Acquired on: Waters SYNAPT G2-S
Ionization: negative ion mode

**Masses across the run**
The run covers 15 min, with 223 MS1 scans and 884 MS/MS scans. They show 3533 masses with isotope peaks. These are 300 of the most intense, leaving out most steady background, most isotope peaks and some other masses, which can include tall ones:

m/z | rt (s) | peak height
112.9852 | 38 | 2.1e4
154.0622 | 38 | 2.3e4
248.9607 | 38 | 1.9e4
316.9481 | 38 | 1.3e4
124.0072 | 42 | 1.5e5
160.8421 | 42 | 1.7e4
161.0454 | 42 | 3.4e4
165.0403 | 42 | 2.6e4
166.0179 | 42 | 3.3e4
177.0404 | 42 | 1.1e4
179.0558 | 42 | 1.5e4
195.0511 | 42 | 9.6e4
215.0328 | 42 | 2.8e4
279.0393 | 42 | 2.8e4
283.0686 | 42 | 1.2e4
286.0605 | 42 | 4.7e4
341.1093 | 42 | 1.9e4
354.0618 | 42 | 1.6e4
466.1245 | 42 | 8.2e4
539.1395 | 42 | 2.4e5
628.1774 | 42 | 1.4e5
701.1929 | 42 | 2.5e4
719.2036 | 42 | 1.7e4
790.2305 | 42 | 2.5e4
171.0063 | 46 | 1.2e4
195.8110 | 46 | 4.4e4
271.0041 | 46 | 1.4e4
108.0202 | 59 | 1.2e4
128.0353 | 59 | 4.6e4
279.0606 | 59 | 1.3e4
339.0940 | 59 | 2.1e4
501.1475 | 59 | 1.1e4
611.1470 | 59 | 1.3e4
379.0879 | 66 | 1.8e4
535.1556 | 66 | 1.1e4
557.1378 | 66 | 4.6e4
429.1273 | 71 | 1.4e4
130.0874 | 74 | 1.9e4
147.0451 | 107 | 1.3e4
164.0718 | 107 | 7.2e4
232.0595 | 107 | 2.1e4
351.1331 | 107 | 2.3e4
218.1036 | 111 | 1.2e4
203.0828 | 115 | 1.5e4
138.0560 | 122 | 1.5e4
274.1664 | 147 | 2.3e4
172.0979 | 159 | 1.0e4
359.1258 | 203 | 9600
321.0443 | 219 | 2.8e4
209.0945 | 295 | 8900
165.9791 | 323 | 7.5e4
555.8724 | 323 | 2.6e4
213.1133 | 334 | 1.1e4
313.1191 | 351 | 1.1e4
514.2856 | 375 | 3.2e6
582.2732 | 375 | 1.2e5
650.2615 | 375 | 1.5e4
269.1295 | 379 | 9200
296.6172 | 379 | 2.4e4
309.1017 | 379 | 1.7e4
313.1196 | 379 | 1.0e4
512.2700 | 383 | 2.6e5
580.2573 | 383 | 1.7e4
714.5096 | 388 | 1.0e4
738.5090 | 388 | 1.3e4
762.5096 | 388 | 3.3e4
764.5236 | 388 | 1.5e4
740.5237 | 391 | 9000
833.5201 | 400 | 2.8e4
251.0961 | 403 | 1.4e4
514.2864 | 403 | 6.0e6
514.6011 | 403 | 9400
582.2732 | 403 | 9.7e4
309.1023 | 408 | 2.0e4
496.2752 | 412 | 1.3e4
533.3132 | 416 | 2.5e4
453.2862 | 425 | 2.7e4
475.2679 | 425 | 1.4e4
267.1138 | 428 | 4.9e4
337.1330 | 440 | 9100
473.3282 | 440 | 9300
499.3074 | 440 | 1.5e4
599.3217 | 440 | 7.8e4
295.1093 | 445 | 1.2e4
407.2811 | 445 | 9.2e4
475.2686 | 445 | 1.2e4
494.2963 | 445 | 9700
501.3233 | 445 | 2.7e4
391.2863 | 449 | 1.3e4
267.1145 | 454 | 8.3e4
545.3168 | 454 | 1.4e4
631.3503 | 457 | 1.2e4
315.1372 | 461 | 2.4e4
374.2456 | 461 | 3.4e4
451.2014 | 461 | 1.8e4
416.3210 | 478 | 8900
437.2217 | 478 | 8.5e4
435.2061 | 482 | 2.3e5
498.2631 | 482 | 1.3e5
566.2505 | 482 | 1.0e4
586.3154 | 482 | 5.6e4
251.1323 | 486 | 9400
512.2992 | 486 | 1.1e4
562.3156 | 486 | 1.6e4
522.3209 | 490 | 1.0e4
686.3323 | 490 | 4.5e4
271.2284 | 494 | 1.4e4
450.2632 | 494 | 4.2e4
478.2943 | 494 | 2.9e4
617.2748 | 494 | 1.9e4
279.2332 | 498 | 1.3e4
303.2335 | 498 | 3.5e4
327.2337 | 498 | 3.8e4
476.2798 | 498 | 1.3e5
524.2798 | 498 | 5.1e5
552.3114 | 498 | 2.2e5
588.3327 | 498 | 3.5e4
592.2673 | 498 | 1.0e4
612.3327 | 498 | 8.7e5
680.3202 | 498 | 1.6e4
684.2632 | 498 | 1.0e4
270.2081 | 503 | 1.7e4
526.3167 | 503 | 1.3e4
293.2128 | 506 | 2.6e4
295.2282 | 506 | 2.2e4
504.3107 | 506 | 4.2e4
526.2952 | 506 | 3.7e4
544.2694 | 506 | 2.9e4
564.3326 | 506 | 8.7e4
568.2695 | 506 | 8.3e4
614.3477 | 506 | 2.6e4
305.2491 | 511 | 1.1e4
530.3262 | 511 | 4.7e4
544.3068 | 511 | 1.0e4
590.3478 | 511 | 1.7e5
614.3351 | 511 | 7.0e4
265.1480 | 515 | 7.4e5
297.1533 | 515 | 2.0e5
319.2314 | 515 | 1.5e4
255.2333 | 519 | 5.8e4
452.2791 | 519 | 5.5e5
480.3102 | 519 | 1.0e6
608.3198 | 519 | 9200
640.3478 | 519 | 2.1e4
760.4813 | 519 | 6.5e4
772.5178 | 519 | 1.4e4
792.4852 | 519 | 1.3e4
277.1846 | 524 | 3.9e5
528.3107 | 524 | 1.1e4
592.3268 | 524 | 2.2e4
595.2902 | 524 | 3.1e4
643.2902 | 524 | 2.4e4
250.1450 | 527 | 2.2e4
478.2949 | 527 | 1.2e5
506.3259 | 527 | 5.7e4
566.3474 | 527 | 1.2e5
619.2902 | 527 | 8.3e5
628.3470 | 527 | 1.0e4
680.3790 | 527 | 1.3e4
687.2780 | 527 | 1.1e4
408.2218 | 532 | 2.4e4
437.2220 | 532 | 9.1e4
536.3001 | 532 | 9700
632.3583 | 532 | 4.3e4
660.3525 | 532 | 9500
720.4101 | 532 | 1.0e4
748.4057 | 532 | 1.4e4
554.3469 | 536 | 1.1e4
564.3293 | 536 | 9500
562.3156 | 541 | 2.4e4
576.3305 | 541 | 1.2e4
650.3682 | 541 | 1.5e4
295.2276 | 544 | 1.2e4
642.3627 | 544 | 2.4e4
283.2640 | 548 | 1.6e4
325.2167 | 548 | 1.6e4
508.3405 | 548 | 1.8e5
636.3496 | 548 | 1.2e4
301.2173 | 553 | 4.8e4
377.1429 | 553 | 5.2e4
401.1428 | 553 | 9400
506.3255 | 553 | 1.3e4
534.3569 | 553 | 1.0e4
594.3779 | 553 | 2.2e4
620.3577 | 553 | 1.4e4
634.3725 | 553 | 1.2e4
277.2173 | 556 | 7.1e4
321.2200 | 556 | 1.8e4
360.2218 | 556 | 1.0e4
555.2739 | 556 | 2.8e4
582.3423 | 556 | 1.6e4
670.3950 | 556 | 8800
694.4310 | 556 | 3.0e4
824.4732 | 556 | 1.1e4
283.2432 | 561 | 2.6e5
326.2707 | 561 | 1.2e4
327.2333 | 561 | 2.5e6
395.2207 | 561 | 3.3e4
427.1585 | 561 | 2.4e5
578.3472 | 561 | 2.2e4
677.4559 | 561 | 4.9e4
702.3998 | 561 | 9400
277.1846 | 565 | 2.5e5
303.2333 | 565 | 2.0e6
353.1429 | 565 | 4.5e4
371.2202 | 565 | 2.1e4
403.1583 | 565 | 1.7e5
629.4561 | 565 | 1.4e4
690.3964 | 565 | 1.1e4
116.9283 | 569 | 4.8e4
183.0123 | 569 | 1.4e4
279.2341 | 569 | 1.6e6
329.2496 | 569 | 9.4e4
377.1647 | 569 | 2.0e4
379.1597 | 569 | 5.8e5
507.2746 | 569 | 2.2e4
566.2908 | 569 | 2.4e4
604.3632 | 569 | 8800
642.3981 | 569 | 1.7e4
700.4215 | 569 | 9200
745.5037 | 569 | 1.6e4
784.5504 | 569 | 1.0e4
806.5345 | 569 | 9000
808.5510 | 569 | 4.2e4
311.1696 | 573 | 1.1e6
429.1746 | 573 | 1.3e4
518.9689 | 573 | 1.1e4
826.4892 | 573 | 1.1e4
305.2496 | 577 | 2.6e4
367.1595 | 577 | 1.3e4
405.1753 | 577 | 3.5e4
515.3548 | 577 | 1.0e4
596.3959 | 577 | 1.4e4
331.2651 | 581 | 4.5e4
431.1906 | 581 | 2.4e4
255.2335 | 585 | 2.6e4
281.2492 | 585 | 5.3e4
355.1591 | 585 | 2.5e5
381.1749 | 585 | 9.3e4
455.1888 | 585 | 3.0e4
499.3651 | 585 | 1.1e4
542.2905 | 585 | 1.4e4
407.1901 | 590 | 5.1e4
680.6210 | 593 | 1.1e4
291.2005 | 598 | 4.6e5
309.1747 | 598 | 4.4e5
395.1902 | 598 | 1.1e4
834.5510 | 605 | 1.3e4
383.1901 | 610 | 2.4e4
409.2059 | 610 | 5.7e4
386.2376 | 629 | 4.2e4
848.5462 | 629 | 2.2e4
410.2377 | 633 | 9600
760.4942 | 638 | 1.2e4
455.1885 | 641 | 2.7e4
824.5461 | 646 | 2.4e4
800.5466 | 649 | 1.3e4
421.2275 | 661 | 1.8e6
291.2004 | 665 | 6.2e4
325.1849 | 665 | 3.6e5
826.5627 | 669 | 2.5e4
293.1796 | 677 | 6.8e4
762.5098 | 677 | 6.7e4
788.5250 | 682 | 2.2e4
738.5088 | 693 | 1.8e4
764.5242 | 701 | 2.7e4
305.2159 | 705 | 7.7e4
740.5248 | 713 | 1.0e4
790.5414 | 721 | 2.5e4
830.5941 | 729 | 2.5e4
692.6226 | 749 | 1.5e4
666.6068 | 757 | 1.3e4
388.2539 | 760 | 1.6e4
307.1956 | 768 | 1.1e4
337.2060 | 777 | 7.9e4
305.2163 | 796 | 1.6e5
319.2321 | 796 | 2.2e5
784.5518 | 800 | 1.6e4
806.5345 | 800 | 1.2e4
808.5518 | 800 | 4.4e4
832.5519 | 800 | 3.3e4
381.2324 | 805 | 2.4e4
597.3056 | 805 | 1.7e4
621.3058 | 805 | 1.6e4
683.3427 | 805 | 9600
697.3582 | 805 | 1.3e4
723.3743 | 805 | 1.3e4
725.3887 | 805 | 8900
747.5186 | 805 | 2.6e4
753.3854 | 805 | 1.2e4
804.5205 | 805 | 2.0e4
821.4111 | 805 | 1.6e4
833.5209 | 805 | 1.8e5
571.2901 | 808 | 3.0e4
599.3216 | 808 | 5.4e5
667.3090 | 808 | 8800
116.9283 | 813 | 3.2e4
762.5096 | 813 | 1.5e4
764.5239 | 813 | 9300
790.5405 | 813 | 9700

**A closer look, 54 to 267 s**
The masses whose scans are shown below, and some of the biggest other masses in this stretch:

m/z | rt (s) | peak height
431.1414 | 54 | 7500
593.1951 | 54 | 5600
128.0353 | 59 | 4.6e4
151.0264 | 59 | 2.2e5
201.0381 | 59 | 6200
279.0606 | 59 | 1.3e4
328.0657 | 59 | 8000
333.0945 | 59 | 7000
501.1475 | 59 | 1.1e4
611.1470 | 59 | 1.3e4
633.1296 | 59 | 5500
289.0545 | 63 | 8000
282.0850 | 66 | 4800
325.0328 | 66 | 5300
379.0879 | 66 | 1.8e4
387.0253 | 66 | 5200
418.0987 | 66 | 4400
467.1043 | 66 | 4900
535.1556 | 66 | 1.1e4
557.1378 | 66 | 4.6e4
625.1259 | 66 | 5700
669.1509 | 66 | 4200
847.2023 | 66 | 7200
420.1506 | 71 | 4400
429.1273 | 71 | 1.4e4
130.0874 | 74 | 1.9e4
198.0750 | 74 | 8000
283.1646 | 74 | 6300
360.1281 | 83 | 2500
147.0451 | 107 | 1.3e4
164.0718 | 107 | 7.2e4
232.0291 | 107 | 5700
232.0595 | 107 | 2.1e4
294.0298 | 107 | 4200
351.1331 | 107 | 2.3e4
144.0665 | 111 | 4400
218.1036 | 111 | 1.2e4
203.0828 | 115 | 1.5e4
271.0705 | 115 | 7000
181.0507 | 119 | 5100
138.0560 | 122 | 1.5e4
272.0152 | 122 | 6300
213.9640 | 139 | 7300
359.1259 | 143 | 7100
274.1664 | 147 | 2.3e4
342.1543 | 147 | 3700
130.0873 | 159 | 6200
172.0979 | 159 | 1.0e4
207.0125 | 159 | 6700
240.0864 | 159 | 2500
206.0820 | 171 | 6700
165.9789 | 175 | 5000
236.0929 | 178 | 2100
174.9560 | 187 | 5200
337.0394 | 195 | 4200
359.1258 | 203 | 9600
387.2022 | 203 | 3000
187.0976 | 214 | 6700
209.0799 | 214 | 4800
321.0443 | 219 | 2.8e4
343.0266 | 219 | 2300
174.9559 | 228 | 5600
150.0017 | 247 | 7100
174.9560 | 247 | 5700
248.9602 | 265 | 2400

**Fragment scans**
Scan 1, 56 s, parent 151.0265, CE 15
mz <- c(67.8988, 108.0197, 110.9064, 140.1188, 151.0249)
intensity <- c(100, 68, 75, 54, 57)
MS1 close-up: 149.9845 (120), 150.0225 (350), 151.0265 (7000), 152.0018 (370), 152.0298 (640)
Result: Likely formula C5H4N4O2 ([M-H]-, ion C5H3N4O2-). Some main peaks are unassigned, so the spectrum may be mixed.

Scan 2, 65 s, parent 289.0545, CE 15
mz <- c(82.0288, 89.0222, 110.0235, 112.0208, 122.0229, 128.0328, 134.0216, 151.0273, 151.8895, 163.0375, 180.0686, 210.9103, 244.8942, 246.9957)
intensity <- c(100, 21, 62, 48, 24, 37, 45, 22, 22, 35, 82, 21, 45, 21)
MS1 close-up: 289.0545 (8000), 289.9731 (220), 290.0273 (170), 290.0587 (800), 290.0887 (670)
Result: No annotation.

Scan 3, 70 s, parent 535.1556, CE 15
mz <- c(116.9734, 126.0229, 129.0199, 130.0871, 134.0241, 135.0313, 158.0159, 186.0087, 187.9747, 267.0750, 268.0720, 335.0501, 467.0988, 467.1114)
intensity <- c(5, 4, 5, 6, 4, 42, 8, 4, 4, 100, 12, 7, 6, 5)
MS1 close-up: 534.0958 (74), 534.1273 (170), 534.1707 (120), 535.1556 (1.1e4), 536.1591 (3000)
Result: Tentative composition C20H23N8O10-.
Peak formulas, by exact mass: 335.0501: C10H7N8O6- | 268.0720: C12H8N6O2-• | 267.0750: C11H7N8O- | 135.0313: C5H3N4O- | 134.0241: C7H4NO2- | 130.0871: C6H12NO2-

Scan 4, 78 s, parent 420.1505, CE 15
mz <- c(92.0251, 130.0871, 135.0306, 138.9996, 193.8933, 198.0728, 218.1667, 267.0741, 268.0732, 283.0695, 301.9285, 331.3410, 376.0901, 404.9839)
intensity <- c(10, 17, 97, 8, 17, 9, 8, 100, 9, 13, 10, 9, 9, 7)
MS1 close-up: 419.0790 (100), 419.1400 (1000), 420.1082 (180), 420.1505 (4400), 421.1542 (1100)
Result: Not annotated.

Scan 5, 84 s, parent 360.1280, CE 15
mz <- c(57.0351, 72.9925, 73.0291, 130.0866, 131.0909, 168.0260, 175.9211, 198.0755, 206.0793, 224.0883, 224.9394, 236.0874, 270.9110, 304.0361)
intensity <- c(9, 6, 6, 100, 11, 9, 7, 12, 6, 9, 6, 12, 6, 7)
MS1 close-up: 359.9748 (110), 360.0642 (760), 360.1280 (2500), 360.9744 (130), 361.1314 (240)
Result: Mass differences fit C6H10O5 to 198.0755.

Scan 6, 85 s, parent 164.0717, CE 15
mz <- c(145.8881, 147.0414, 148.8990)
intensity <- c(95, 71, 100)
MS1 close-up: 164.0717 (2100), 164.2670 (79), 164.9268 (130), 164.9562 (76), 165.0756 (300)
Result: Tentative composition C9H10NO2-. A better scan would help confirm this.

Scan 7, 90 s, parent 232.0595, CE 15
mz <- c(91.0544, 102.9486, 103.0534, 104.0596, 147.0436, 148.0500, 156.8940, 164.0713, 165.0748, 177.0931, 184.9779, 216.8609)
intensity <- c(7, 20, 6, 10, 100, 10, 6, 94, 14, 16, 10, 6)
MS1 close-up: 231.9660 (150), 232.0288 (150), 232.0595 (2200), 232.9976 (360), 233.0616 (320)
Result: Elutes with scan 6, and the two masses fit one molecule, C9H11NO2, as [M-H]- there and [M-H+HCOONa]- here. That would make the ion C10H11NNaO4-.
Peak formulas, by exact mass: 164.0713: C9H10NO2- | 147.0436: C7H8NaO2-

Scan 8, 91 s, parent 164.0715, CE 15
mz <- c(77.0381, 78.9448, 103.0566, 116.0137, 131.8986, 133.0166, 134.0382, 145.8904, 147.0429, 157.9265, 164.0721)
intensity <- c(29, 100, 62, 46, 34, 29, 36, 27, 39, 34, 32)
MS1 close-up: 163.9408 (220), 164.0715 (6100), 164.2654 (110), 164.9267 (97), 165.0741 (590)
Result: Tentative composition C9H10NO2-. A better scan would help confirm this.

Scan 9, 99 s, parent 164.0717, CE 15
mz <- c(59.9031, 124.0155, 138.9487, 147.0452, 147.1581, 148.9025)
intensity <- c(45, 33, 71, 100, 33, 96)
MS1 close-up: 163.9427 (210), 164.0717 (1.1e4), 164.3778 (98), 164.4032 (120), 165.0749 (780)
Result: Tentative composition C9H10NO2-. A better scan would help confirm this. Some main peaks are unassigned, so the spectrum may be mixed.

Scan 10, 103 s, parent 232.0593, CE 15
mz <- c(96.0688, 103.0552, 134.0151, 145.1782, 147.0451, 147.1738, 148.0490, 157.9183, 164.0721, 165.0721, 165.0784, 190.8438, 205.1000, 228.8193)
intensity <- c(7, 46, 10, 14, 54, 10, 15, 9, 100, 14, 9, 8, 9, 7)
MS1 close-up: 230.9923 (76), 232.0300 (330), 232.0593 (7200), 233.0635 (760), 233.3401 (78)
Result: This mass peaks at the same time as that of scan 6, and together they fit one molecule, C9H11NO2, as [M-H]- there and [M-H+HCOONa]- here. That would make the ion C10H11NNaO4-.
Peak formulas, by exact mass: 164.0721: C9H10NO2- | 147.0451: C9H7O2- | 103.0552: C8H7-

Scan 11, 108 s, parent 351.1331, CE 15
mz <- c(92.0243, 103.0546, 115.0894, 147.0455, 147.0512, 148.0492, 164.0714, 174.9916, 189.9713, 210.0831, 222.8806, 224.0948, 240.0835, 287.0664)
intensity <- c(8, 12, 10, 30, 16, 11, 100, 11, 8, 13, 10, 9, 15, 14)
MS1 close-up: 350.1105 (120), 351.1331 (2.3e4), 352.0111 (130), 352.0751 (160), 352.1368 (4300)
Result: This mass peaks at the same time as that of scan 6, and the two masses fit one molecule, C9H11NO2, as [M-H]- there and [2M+Na-2H]- here. From this scan alone: No confident match or formula.

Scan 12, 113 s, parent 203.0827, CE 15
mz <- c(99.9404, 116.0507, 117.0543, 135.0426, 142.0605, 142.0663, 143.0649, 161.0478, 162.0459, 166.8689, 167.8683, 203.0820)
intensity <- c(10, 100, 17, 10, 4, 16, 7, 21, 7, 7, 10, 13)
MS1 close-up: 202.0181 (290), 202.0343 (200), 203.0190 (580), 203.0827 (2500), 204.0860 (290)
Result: Likely formula C11H12N2O2 ([M-H]-, ion C11H11N2O2-). A better scan would help confirm this.
Peak formulas, by exact mass: 203.0820: precursor | 161.0478: C9H7NO2-• | 142.0663: C10H8N- | 116.0507: C8H6N-
Chance of each structure for C11H12N2O2 [M-H]-: Tryptophan, NC(Cc1c[nH]c2ccccc12)C(=O)O: 0.26 | none of these: 0.74

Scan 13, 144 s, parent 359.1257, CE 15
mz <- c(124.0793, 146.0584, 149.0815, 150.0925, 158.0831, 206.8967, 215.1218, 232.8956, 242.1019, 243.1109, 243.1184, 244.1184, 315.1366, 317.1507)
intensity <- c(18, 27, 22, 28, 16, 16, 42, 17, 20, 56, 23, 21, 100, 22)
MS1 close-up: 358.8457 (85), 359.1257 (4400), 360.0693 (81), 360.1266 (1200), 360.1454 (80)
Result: Likely formula C18H20N2O6 ([M-H]-, ion C18H19N2O6-).

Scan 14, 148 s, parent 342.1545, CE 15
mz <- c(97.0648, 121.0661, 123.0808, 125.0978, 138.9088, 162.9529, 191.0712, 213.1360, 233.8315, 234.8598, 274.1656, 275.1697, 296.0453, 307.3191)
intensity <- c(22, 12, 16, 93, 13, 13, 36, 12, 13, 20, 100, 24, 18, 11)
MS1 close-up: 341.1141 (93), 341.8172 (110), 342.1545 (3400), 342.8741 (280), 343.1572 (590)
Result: Tentative composition C14H25NNaO7-. Another ion of the same compound would help confirm this.
Peak formulas, by exact mass: 274.1656: C13H24NO5- | 191.0712: C11H11O3- | 125.0978: C8H13O- | 123.0808: C8H11O- | 121.0661: C8H9O-

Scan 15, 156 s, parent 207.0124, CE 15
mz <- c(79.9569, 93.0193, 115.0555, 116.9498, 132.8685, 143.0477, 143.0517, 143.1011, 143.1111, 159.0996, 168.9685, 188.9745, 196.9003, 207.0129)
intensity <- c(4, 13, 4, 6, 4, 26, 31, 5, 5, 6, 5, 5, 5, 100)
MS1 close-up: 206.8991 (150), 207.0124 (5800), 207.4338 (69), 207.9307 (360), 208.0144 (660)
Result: Likely formula C10H8O3S ([M-H]-, ion C10H7O3S-).

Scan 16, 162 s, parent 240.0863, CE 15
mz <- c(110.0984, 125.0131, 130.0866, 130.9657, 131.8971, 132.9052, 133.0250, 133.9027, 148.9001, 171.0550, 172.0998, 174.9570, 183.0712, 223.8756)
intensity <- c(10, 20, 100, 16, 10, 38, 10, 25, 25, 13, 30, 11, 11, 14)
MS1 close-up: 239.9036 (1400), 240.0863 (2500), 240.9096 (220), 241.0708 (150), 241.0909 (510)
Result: Tentative composition C9H15NNaO5-. Another ion of the same compound would help confirm this. Some main peaks are unassigned, so the spectrum may be mixed. The spectrum may be mixed.

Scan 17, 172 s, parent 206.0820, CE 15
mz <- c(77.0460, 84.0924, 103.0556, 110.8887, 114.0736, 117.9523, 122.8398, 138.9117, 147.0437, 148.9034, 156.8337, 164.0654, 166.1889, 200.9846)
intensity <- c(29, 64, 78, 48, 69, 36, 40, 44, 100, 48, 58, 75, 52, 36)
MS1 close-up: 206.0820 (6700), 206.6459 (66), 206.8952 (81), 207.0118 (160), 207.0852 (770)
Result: Tentative composition C11H12NO3-. A better scan would help confirm this. Some main peaks are unassigned, so the spectrum may be mixed.

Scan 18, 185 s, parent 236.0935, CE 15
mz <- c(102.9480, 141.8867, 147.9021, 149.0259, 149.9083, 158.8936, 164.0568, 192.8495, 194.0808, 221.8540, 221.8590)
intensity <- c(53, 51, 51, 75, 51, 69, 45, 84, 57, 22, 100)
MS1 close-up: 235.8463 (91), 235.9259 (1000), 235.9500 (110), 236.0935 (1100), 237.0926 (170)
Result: Tentative composition C12H14NO4-. Some main peaks are unassigned, so the spectrum may be mixed. The spectrum may be mixed.

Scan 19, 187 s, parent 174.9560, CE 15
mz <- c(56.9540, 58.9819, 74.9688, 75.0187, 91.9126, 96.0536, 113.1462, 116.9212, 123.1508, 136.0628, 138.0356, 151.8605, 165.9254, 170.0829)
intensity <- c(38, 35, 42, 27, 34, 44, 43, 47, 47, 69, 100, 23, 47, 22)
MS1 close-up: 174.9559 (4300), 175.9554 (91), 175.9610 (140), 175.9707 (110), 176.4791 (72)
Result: No confident match or formula.

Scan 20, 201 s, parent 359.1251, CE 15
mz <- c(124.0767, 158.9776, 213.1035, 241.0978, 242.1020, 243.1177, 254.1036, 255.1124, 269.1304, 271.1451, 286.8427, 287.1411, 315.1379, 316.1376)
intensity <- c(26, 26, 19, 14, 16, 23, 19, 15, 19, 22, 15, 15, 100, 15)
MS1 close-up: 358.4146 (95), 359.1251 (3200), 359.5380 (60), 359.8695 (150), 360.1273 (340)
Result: Not annotated.

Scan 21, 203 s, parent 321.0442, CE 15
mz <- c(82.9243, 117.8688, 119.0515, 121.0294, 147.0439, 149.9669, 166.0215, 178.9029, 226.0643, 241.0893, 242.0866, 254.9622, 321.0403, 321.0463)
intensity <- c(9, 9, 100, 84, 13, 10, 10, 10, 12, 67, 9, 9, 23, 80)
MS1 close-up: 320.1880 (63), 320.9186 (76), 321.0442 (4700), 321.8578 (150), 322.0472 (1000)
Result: Composition C15H13O6S-; not identified further. A better scan would help confirm this.

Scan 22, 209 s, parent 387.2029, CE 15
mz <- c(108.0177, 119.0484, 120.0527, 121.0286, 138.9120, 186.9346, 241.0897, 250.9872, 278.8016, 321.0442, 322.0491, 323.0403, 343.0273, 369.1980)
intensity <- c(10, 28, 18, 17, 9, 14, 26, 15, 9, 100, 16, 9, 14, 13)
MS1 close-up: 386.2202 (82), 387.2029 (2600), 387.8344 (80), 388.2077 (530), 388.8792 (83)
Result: Composition C19H31O8-; not identified further. A better scan would help confirm this. Some main peaks are unassigned, so the spectrum may be mixed.

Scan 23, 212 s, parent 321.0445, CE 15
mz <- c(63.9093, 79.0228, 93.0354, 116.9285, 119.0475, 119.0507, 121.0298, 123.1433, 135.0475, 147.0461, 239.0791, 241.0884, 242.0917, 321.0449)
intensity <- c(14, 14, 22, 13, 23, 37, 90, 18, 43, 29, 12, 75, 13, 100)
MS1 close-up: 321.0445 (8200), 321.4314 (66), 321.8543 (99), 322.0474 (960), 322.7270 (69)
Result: Composition C15H13O6S-; not identified further.

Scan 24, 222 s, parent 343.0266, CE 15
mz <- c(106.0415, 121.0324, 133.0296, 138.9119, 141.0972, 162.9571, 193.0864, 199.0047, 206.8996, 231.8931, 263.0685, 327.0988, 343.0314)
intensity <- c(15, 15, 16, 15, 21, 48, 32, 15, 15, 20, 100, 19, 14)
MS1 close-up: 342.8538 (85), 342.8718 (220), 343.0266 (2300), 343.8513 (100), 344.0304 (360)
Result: Composition C15H12NaO6S-; not identified further. Another ion of the same compound would help confirm this.

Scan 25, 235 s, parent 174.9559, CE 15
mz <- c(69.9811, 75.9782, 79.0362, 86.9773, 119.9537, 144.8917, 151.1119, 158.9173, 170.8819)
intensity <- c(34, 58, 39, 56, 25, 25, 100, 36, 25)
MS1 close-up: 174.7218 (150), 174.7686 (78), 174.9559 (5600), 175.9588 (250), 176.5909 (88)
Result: Reads as inorganic or metal-containing ion. A better scan would help confirm this.

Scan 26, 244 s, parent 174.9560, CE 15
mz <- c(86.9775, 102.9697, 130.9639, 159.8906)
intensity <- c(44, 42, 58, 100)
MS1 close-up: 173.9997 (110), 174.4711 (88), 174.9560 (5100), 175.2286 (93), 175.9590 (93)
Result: Reads as inorganic or metal-containing ion.

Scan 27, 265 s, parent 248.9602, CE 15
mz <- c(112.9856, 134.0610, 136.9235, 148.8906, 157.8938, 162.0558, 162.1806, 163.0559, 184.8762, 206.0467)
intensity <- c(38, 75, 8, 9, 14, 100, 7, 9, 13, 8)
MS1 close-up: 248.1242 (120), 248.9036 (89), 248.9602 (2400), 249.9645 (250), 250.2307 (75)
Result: No confident match or formula.

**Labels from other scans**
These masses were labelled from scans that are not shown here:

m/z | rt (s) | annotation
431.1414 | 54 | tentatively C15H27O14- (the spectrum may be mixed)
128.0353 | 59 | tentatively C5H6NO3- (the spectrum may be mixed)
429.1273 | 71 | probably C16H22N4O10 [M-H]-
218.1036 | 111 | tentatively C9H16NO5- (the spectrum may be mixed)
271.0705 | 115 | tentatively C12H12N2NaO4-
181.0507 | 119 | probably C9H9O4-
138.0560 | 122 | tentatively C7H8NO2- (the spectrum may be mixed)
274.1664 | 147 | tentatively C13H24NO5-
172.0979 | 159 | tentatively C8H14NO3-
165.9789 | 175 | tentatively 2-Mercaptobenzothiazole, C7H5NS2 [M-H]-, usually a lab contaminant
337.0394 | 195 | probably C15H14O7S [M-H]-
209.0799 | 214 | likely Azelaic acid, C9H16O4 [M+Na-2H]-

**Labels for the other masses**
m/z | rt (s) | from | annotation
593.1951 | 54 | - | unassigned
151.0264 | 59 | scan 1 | probably C5H4N4O2 [M-H]- (the spectrum may be mixed)
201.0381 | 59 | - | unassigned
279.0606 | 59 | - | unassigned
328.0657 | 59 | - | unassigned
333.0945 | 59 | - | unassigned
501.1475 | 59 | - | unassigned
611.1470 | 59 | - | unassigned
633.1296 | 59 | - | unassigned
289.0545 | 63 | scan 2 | unassigned
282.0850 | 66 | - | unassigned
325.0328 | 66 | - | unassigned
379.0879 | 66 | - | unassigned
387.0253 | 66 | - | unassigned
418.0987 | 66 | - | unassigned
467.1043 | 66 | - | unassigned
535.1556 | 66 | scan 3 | tentatively C20H23N8O10-
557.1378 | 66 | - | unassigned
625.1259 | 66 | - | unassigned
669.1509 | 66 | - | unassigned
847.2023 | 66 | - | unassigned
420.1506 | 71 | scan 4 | unassigned
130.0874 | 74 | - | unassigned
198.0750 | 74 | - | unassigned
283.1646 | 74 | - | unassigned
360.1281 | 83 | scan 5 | unassigned
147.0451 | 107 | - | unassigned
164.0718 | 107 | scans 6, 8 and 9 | tentatively C9H10NO2-, which with 232.0595 and 351.1331 fits [M-H]- of C9H11NO2
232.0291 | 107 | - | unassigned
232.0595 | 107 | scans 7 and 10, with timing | probably [M-H+HCOONa]- of the molecule that gives 164.0718 (tentatively C9H11NO2)
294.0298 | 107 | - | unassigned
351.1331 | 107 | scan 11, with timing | probably [2M+Na-2H]- of the molecule that gives 164.0718 (tentatively C9H11NO2)
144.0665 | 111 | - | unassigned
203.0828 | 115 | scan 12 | probably C11H12N2O2 [M-H]-
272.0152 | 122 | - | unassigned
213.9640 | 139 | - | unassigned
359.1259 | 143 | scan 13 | probably C18H20N2O6 [M-H]-
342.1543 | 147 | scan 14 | tentatively C14H25NNaO7-
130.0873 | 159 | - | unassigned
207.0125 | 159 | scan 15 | probably C10H8O3S [M-H]-
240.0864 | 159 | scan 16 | tentatively C9H15NNaO5- (the spectrum may be mixed)
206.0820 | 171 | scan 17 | tentatively C11H12NO3- (the spectrum may be mixed)
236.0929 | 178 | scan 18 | tentatively C12H14NO4- (the spectrum may be mixed)
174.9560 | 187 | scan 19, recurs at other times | unassigned (perhaps background, or a peak's tail)
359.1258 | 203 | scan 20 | unassigned
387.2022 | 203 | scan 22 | probably C19H31O8- (the spectrum may be mixed)
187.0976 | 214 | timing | probably [M-H]- of the molecule that gives 209.0799 (likely Azelaic acid)
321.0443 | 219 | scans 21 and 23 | probably C15H13O6S-
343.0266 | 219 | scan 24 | probably C15H12NaO6S-
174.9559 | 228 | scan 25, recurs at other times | probably an inorganic or metal-containing ion (perhaps background, or a peak's tail)
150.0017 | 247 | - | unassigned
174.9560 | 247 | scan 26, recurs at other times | probably an inorganic or metal-containing ion (perhaps background, or a peak's tail)
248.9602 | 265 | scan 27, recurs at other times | unassigned (perhaps background, or a peak's tail)

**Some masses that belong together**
- At 107 s, 3 masses probably come from one molecule, C9H11NO2: 164.0718 [M-H]-, 232.0595 [M-H+HCOONa]- and 351.1331 [2M+Na-2H]-.
- At 214 s, 2 masses probably come from one molecule, likely Azelaic acid (C9H16O4): 209.0799 [M+Na-2H]- and 187.0976 [M-H]-.